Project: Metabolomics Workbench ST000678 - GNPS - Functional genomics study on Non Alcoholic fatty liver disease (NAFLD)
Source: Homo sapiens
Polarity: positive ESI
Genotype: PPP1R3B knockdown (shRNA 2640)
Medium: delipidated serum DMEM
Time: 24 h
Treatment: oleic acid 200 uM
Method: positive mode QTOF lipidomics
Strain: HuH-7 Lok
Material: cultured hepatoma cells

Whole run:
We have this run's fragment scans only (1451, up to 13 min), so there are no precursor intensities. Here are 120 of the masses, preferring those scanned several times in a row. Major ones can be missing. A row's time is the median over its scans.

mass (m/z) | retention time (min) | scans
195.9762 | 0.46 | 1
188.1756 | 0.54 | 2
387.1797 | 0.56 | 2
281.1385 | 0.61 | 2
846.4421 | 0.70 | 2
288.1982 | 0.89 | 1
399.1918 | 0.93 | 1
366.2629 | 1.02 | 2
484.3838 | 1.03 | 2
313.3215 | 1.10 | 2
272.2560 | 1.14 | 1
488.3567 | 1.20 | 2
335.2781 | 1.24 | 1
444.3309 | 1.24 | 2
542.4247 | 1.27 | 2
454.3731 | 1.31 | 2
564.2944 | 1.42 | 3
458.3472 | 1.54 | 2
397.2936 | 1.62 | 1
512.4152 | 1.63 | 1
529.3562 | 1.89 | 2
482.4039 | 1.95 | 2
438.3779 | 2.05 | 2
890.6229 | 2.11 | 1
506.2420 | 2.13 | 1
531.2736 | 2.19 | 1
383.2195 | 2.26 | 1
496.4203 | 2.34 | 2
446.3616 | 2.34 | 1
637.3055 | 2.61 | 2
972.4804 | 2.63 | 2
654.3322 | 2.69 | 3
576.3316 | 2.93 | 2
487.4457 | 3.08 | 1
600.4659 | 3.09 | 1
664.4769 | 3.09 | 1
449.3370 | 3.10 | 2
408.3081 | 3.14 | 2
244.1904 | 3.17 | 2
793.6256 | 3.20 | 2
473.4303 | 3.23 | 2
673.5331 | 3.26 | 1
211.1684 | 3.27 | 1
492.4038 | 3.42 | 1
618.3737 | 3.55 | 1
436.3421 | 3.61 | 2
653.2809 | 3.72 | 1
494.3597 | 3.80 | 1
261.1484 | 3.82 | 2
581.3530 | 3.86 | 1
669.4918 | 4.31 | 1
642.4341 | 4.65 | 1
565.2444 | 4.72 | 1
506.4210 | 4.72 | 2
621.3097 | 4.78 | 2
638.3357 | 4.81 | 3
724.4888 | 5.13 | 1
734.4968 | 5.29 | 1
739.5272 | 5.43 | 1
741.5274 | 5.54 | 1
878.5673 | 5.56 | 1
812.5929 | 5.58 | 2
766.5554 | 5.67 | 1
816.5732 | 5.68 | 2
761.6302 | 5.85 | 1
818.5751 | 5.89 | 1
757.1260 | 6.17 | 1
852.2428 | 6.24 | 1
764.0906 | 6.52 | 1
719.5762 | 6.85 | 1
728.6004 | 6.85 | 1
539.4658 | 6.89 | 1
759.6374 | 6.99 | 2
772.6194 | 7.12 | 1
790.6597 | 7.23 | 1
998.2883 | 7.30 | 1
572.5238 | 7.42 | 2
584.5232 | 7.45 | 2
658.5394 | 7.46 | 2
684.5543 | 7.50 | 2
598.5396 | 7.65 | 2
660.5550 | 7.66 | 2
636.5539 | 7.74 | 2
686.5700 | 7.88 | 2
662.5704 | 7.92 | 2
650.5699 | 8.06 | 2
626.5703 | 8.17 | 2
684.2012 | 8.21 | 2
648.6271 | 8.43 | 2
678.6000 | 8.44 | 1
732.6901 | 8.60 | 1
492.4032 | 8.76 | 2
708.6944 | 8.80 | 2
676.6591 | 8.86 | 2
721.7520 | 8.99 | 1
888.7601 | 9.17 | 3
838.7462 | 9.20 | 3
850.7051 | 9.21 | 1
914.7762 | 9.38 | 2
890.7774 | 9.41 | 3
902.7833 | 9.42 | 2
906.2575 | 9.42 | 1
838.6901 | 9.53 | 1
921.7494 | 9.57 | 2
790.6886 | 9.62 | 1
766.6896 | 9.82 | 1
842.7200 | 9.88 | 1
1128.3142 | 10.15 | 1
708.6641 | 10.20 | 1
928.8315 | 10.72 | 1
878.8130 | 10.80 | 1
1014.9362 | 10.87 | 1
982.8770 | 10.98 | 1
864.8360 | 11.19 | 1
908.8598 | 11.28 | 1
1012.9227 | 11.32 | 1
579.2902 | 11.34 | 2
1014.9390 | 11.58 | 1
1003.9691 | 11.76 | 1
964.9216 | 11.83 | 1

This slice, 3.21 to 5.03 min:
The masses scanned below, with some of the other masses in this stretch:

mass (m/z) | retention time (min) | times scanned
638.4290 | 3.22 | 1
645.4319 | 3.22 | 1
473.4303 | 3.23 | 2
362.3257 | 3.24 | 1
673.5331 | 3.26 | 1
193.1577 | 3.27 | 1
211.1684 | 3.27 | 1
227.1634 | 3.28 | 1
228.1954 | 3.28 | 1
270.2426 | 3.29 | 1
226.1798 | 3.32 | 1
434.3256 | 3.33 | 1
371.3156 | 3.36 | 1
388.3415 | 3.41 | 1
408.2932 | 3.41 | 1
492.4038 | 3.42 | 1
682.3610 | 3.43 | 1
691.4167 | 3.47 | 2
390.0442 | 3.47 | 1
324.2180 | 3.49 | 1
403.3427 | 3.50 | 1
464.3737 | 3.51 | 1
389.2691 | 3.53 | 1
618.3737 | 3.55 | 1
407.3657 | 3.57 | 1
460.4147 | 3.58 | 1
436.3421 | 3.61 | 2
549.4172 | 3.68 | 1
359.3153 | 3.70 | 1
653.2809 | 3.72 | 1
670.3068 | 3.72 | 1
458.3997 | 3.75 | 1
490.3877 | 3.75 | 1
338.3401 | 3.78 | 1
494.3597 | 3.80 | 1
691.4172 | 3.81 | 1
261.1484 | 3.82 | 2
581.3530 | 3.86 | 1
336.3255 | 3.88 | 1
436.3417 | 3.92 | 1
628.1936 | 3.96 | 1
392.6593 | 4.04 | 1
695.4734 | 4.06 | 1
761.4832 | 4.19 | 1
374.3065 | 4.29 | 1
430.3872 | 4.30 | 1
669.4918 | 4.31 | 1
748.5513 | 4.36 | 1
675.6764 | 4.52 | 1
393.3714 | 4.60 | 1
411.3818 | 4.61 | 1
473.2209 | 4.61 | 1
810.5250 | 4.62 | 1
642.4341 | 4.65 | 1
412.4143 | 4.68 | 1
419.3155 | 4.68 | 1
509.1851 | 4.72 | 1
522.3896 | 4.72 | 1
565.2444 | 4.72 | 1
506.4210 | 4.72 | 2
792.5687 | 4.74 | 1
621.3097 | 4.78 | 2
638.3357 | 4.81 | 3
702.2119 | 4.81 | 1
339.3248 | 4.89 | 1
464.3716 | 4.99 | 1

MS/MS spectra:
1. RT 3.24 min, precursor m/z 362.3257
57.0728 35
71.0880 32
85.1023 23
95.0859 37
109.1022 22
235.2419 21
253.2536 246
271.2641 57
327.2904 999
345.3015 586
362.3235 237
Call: Probably MG 17:0, C20H40O4, as [M+NH4]+.
Fragment ions: 253.2536 C17H33O+; 271.2641 C17H35O2+ (loss of C3H9NO2); 327.2904 C20H39O3+ (loss of H2O + NH3); 345.3015 C20H41O4+ (loss of NH3); 362.3235 C20H44NO4+ precursor

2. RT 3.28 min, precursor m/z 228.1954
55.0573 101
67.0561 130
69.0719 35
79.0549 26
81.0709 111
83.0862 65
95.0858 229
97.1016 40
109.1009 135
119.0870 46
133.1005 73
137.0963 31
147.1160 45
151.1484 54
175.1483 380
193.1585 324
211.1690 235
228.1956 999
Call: The ion is C13H26NO2+.
Fragment ions: 79.0549 C6H7+; 81.0709 C6H9+ (loss of C7H17NO2); 83.0862 C6H11+ (loss of C7H15NO2); 95.0858 C7H11+ (loss of C6H15NO2); 97.1016 C7H13+ (loss of C6H13NO2); 109.1009 C8H13+ (loss of C5H13NO2); 133.1005 C10H13+; 147.1160 C11H15+; 151.1484 C11H19+ (loss of C2H7NO2); 175.1483 C13H19+ (loss of 2 H2O + NH3); 193.1585 C13H21O+ (loss of H2O + NH3); 211.1690 C13H23O2+ (loss of NH3); 228.1956 C13H26NO2+ precursor

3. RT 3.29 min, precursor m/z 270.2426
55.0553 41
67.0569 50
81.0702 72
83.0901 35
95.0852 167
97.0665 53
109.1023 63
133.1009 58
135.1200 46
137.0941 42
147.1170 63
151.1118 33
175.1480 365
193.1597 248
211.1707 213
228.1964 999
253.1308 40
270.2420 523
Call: The ion is C16H32NO2+.
Fragment ions: 55.0553 C4H7+; 81.0702 C6H9+ (loss of C10H23NO2); 95.0852 C7H11+ (loss of C9H21NO2); 109.1023 C8H13+ (loss of C8H19NO2); 133.1009 C10H13+; 147.1170 C11H15+; 175.1480 C13H19+; 193.1597 C13H21O+; 211.1707 C13H23O2+ (loss of C3H9N); 228.1964 C13H26NO2+ (loss of C3H6); 270.2420 C16H32NO2+ precursor

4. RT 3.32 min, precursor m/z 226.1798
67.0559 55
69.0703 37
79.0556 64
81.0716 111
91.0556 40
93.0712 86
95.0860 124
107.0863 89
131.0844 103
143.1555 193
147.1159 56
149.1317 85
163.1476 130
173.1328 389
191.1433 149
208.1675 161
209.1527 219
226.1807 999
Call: The ion is C13H24NO2+.
Fragment ions: 69.0703 C5H9+ (loss of C8H15NO2); 95.0860 C7H11+ (loss of C6H13NO2); 107.0863 C8H11+ (loss of C5H13NO2); 131.0844 C10H11+; 147.1159 C11H15+; 149.1317 C11H17+ (loss of C2H7NO2); 163.1476 C12H19+ (loss of CH5NO2); 173.1328 C13H17+ (loss of 2 H2O + NH3); 191.1433 C13H19O+ (loss of H2O + NH3); 209.1527 C13H21O2+ (loss of NH3); 226.1807 C13H24NO2+ precursor

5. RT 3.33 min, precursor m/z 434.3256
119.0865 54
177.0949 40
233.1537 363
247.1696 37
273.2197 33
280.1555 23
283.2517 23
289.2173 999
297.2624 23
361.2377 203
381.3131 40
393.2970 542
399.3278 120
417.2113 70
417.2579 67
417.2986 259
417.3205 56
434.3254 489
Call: The ion is C26H44NO4+.
Fragment ions: 119.0865 C9H11+; 233.1537 C15H21O2+; 289.2173 C19H29O2+ (loss of C7H15NO2); 361.2377 C22H33O4+ (loss of C4H11N); 417.2986 C26H41O4+ (loss of NH3); 434.3254 C26H44NO4+ precursor

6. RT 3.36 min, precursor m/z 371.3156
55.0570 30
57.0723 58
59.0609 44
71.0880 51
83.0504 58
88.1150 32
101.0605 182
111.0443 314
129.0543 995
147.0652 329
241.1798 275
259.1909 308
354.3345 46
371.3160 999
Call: The ion is C22H43O4+.
Fragment ions: 101.0605 C5H9O2+; 111.0443 C6H7O2+; 129.0543 C6H9O3+; 147.0652 C6H11O4+; 241.1798 C14H25O3+ (loss of C8H18O); 259.1909 C14H27O4+ (loss of C8H16); 371.3160 C22H43O4+ precursor

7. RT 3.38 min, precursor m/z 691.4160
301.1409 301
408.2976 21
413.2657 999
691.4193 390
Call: The ion is C40H60NaO8+. This scan alone may not settle the call.
Fragment ions: 301.1409 C16H22NaO4+; 413.2657 C24H38NaO4+; 691.4193 C40H60NaO8+ precursor

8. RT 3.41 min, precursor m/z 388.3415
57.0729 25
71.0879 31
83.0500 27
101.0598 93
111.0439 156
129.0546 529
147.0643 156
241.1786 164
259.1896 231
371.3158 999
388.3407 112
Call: The ion is C22H46NO4+.
Fragment ions: 101.0598 C5H9O2+; 111.0439 C6H7O2+; 129.0546 C6H9O3+; 147.0643 C6H11O4+; 259.1896 C14H27O4+ (loss of C8H19N); 371.3158 C22H43O4+ (loss of NH3); 388.3407 C22H46NO4+ precursor

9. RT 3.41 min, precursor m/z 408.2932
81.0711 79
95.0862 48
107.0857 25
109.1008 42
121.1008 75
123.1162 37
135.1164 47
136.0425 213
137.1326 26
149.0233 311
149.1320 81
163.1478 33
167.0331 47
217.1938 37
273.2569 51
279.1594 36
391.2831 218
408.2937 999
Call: Best ion formula, uncertain: C24H42NO2S+. This scan alone may not settle the call.

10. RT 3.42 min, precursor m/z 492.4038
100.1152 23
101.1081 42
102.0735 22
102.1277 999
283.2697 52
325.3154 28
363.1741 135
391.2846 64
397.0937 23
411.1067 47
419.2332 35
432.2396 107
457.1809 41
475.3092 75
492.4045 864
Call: Best ion formula, uncertain: C30H54NO4+. This scan alone may not settle the call.
Fragment ions: 391.2846 C24H39O4+ (loss of C6H15N); 492.4045 C30H54NO4+ precursor

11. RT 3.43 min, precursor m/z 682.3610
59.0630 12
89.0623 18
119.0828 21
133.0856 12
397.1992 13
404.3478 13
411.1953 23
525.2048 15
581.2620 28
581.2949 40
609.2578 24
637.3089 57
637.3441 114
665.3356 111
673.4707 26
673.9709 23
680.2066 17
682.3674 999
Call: Mass differences fit NH3 to 665.3356, CH3NO to 637.3441.

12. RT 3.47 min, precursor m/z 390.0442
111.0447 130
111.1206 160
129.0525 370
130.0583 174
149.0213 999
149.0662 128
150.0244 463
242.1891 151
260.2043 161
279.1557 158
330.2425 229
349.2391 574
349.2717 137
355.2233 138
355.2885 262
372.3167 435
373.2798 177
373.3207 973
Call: Small ions: 111.0447 C6H7O2+.

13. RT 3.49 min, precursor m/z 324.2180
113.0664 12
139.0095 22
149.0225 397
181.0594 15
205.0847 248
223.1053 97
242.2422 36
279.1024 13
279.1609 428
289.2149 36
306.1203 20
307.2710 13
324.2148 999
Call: Mass differences fit C2H7N to 279.1609. Formula candidates: C18H30NO4+, score 0.21.

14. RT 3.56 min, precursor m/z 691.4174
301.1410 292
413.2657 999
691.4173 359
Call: The ion is C40H60NaO8+. This scan alone may not settle the call.
Fragment ions: 301.1410 C16H22NaO4+; 413.2657 C24H38NaO4+; 691.4173 C40H60NaO8+ precursor

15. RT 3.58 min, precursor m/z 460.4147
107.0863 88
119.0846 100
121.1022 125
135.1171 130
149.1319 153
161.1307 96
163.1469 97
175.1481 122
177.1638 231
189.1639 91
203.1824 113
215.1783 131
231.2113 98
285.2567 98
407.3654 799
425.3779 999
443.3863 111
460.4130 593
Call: Likely formula C30H50O2 ([M+NH4]+, ion C30H54NO2+).
Ranked candidates for C30H50O2 [M+NH4]+: diepoxysqualene, CC(=CCCC=C(C)CCC=C(C)CCC1OC1(C)C)CCC=C(C)CCC1OC1(C)C (21%); CC(=CCCC=C(C)CCC1OC1(C)C)CCC=C(C)CCC=C(C)CCC1OC1(C)C (4%); Lup-20(29)-ene-2alpha,3beta-diol, C=C(C)C1CCC2(C)CCC3(C)C(CCC4C5(C)CC(O)C(O)C(C)(C)C5CCC43C)C12 (3%); other (72%)
Fragment ions: 107.0863 C8H11+; 119.0846 C9H11+; 121.1022 C9H13+; 135.1171 C10H15+; 149.1319 C11H17+; 175.1481 C13H19+; 177.1638 C13H21+; 189.1639 C14H21+; 215.1783 C16H23+; 231.2113 C17H27+; 285.2567 C21H33+ (loss of C9H21NO2); 407.3654 C30H47+ (loss of 2 H2O + NH3); 425.3779 C30H49O+ (loss of H2O + NH3); 443.3863 C30H51O2+ (loss of NH3); 460.4130 C30H54NO2+ precursor

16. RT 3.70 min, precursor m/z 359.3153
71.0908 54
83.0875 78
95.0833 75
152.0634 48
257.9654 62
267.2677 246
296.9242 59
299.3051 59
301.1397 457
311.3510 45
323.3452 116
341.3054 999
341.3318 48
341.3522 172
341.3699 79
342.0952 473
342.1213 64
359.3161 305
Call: Tentatively the lipid MG 18:0 (C21H42O4, [M+H]+).
Fragment ions: 267.2677 C18H35O+ (loss of C3H8O3); 341.3054 C21H41O3+ (loss of H2O); 359.3161 C21H43O4+ precursor

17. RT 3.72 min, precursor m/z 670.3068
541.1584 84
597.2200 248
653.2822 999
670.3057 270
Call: Mass differences fit NH3 to 653.2822. Formula candidates: C32H48NO14+, score 0.44; C38H44N3O8+, score 0.10.

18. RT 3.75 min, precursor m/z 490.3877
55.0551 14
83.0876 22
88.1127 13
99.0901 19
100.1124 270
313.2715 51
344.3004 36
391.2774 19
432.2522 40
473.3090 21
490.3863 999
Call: Best ion formula, uncertain: C30H52NO4+.
Fragment ions: 55.0551 C4H7+; 88.1127 C5H14N+; 100.1124 C6H14N+; 313.2715 C19H37O3+ (loss of C11H15NO); 490.3863 C30H52NO4+ precursor

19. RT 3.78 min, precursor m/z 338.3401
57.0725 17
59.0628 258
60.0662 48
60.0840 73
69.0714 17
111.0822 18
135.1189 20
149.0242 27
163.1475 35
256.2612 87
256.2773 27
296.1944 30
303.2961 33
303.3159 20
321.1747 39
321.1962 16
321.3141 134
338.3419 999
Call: The ion is C22H44NO+. This scan alone may not settle the call.

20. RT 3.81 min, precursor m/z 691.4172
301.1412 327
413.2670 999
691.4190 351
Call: Best ion formula, uncertain: C40H60NaO8+. This scan alone may not settle the call.
Fragment ions: 301.1412 C16H22NaO4+; 691.4190 C40H60NaO8+ precursor

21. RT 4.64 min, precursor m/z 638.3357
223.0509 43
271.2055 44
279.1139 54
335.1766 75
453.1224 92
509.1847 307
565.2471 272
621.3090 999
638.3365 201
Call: Best ion formula, uncertain: C33H54NO7P2+.
Ranked candidates for C33H50O7P2 [M+NH4]+: CC(C)(C)c1ccc(OP2OCC3(CO2)COP(=O)(Oc2ccc(C(C)(C)C)cc2C(C)(C)C)OC3)c(C(C)(C)C)c1 (39%); other (61%)
Fragment ions: 271.2055 C19H27O+; 453.1224 C21H27O7P2+ (loss of C12H27N); 509.1847 C25H35O7P2+ (loss of C8H19N); 565.2471 C29H43O7P2+ (loss of C4H11N); 621.3090 C33H51O7P2+ (loss of NH3); 638.3365 C33H54NO7P2+ precursor

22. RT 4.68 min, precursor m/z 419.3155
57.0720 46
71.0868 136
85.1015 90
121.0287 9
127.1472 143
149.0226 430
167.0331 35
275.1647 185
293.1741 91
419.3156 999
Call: [M+H]+ of C26H42O4; probably Diisononyl phthalate, CC(C)CCCCCCOC(=O)c1ccccc1C(=O)OCCCCCCC(C)C or a near isomer.
Fragment ions: 85.1015 C6H13+; 127.1472 C9H19+; 149.0226 C8H5O3+; 167.0331 C8H7O4+; 275.1647 C17H23O3+ (loss of C9H20O); 293.1741 C17H25O4+ (loss of C9H18); 419.3156 C26H43O4+ precursor

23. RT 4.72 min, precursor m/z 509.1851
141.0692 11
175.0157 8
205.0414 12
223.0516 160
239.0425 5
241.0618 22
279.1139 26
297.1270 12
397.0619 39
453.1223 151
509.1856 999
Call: Reads as metal adduct ion.

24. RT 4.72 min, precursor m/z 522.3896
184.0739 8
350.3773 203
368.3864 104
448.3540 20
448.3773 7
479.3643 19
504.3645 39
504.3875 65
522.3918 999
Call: Tentatively the lipid LPE O-22:1 (C27H56NO6P, [M+H]+).
Fragment ions: 350.3773 C24H48N+ (loss of C3H9O6P); 368.3864 C24H50NO+ (loss of C3H7O5P); 448.3540 C24H51NO4P+ (loss of C3H6O2); 522.3918 C27H57NO6P+ precursor

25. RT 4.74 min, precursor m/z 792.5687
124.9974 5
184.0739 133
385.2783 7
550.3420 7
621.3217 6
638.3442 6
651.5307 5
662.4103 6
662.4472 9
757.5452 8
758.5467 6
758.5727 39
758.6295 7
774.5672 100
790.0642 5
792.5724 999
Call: Probably PC 34:1;O2, C42H82NO10P, as [M+H]+.
Fragment ions: 184.0739 C5H15NO4P+; 774.5672 C42H81NO9P+ (loss of H2O); 792.5724 C42H83NO10P+ precursor

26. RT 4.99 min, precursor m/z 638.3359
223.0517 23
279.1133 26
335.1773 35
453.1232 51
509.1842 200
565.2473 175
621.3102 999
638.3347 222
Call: Best ion formula, uncertain: C33H54NO7P2+.
Ranked candidates for C33H50O7P2 [M+NH4]+: CC(C)(C)c1ccc(OP2OCC3(CO2)COP(=O)(Oc2ccc(C(C)(C)C)cc2C(C)(C)C)OC3)c(C(C)(C)C)c1 (39%); other (61%)
Fragment ions: 453.1232 C21H27O7P2+ (loss of C12H27N); 509.1842 C25H35O7P2+ (loss of C8H19N); 565.2473 C29H43O7P2+ (loss of C4H11N); 621.3102 C33H51O7P2+ (loss of NH3); 638.3347 C33H54NO7P2+ precursor

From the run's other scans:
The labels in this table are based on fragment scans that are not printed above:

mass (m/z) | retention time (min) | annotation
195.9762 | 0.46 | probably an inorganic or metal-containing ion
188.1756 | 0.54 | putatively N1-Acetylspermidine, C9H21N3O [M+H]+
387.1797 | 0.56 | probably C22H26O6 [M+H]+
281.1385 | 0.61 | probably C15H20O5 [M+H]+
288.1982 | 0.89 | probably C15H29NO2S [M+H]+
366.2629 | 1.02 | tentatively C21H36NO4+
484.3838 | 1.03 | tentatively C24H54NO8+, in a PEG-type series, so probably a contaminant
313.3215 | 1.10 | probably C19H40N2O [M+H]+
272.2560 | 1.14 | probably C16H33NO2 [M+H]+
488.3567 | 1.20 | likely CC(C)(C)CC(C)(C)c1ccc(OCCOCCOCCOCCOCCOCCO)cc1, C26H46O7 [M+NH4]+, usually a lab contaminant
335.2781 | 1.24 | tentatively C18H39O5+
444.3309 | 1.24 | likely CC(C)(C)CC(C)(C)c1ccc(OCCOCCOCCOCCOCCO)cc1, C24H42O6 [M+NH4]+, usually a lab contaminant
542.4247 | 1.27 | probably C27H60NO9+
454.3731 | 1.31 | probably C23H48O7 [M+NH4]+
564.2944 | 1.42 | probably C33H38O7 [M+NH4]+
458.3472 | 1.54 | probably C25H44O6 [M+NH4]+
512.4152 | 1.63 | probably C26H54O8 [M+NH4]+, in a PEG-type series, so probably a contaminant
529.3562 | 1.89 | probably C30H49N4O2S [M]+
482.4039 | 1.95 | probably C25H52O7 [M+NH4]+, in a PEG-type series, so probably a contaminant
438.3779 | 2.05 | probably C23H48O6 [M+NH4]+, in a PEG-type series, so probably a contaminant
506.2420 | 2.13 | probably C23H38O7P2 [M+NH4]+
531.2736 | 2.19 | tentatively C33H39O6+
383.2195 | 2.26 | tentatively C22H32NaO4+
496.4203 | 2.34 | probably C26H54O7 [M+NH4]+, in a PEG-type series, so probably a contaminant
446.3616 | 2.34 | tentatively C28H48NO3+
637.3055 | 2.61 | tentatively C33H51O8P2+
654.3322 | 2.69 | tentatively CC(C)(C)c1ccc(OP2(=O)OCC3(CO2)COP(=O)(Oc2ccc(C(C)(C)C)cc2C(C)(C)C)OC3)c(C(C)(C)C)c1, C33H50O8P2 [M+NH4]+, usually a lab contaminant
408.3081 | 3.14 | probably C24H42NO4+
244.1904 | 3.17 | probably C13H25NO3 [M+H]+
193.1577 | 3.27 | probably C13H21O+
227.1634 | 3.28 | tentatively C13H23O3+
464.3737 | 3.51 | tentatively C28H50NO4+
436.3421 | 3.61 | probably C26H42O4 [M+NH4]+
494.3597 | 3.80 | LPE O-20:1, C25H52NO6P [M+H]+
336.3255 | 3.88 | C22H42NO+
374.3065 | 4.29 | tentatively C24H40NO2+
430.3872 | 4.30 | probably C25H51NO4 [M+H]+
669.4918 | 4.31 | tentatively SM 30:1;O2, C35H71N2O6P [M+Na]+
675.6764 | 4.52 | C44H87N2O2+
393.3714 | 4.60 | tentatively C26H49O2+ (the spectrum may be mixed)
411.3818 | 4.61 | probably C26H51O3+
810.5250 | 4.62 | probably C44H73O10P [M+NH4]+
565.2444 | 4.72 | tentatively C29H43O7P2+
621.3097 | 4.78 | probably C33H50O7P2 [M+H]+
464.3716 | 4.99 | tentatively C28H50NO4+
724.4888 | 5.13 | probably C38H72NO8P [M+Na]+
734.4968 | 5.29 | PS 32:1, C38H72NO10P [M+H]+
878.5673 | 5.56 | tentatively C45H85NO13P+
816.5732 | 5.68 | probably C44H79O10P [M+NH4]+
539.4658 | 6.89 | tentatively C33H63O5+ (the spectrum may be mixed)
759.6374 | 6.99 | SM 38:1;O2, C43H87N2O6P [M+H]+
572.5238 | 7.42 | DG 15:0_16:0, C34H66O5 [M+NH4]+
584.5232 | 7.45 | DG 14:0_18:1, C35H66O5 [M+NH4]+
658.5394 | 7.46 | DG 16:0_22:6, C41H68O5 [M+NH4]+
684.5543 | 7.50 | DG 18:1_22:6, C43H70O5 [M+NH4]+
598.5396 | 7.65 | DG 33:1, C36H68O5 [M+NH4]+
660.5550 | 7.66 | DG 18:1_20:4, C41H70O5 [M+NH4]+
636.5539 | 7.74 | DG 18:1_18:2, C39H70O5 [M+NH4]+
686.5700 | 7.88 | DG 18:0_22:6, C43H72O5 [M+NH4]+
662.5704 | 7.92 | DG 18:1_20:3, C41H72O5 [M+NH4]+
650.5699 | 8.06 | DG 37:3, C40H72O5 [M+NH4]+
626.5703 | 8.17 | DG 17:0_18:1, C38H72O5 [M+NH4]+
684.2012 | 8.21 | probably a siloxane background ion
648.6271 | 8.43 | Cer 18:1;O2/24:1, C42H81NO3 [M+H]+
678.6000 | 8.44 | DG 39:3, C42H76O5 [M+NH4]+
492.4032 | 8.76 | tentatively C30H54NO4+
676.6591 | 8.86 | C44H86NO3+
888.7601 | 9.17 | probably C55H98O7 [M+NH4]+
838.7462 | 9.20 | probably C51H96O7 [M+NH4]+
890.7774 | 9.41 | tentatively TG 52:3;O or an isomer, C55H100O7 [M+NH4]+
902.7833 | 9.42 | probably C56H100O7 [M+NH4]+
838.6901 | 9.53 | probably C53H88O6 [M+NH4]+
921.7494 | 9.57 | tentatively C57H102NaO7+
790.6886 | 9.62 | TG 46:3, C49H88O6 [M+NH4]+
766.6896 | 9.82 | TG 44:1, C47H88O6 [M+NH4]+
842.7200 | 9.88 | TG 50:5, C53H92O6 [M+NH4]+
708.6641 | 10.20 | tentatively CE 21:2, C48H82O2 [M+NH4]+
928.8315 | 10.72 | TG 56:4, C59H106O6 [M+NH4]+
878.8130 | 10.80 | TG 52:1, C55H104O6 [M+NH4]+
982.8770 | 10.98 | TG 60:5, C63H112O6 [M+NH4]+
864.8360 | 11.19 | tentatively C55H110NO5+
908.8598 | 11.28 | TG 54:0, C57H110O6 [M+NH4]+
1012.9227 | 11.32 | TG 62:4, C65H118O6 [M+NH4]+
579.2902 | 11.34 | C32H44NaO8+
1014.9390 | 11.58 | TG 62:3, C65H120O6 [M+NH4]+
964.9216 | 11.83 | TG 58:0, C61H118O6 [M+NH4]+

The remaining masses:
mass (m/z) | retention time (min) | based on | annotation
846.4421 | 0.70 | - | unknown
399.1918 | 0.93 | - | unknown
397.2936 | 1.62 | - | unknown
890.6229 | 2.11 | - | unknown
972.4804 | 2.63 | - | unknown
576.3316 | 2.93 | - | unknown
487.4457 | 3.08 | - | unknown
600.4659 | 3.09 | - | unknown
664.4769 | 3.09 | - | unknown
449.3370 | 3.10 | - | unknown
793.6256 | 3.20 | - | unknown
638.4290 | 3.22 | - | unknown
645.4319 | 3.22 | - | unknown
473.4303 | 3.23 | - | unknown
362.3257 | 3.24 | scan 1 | likely MG 17:0, C20H40O4 [M+NH4]+
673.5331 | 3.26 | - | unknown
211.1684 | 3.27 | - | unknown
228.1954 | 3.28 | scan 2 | C13H26NO2+
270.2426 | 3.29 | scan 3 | C16H32NO2+
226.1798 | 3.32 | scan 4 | C13H24NO2+
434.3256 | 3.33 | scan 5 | C26H44NO4+
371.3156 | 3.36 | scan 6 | C22H43O4+
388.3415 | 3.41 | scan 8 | C22H46NO4+
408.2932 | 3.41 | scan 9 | tentatively C24H42NO2S+
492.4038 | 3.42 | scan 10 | tentatively C30H54NO4+
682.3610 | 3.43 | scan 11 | unknown
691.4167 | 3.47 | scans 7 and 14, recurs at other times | probably C40H60NaO8+ (perhaps background, or a peak's tail)
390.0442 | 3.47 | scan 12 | unknown
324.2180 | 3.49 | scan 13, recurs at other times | unknown (perhaps background, or a peak's tail)
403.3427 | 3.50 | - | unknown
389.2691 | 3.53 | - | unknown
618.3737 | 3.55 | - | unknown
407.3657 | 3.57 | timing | probably [M+H-2H2O]+ of the molecule that gives 460.4147 (C30H50O2)
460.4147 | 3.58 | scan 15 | probably C30H50O2 [M+NH4]+
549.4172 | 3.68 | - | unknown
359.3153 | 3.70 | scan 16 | tentatively MG 18:0, C21H42O4 [M+H]+
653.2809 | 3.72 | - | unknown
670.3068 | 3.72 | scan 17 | unknown
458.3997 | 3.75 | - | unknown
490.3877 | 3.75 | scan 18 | tentatively C30H52NO4+
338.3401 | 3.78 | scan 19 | probably C22H44NO+
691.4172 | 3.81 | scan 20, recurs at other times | tentatively C40H60NaO8+ (perhaps background, or a peak's tail)
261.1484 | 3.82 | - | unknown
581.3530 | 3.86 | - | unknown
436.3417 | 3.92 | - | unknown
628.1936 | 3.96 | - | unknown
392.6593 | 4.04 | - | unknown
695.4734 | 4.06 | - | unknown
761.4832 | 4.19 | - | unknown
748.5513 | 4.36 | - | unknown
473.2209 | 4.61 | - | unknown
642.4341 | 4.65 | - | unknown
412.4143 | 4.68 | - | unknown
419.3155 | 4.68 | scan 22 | likely Diisononyl phthalate or an isomer, C26H42O4 [M+H]+, usually a lab contaminant
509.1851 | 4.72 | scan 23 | probably a metal adduct ion
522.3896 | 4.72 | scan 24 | tentatively LPE O-22:1, C27H56NO6P [M+H]+
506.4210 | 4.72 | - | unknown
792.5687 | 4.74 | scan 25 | likely PC 34:1;O2, C42H82NO10P [M+H]+
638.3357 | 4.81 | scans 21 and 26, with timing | probably [M+NH4]+ of the molecule that gives 621.3097 (C33H50O7P2)
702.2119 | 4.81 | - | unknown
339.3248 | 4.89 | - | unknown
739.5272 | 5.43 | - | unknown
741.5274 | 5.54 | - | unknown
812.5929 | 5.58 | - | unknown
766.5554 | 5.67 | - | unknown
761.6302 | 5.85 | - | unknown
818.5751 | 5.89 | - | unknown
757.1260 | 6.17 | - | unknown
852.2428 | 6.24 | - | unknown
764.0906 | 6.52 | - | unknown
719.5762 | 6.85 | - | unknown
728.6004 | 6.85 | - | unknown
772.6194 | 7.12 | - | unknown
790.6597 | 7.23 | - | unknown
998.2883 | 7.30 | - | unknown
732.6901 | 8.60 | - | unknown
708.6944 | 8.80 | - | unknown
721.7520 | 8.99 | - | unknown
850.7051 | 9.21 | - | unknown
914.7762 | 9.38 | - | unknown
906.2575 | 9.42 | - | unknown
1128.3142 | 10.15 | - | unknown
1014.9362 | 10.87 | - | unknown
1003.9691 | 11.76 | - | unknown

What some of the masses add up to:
- At 3.58 min, 2 masses probably come from one molecule, C30H50O2: 460.4147 [M+NH4]+ and 407.3657 [M+H-2H2O]+.
- At 4.78 min, 2 masses probably come from one molecule, C33H50O7P2: 621.3097 [M+H]+ and 638.3357 [M+NH4]+.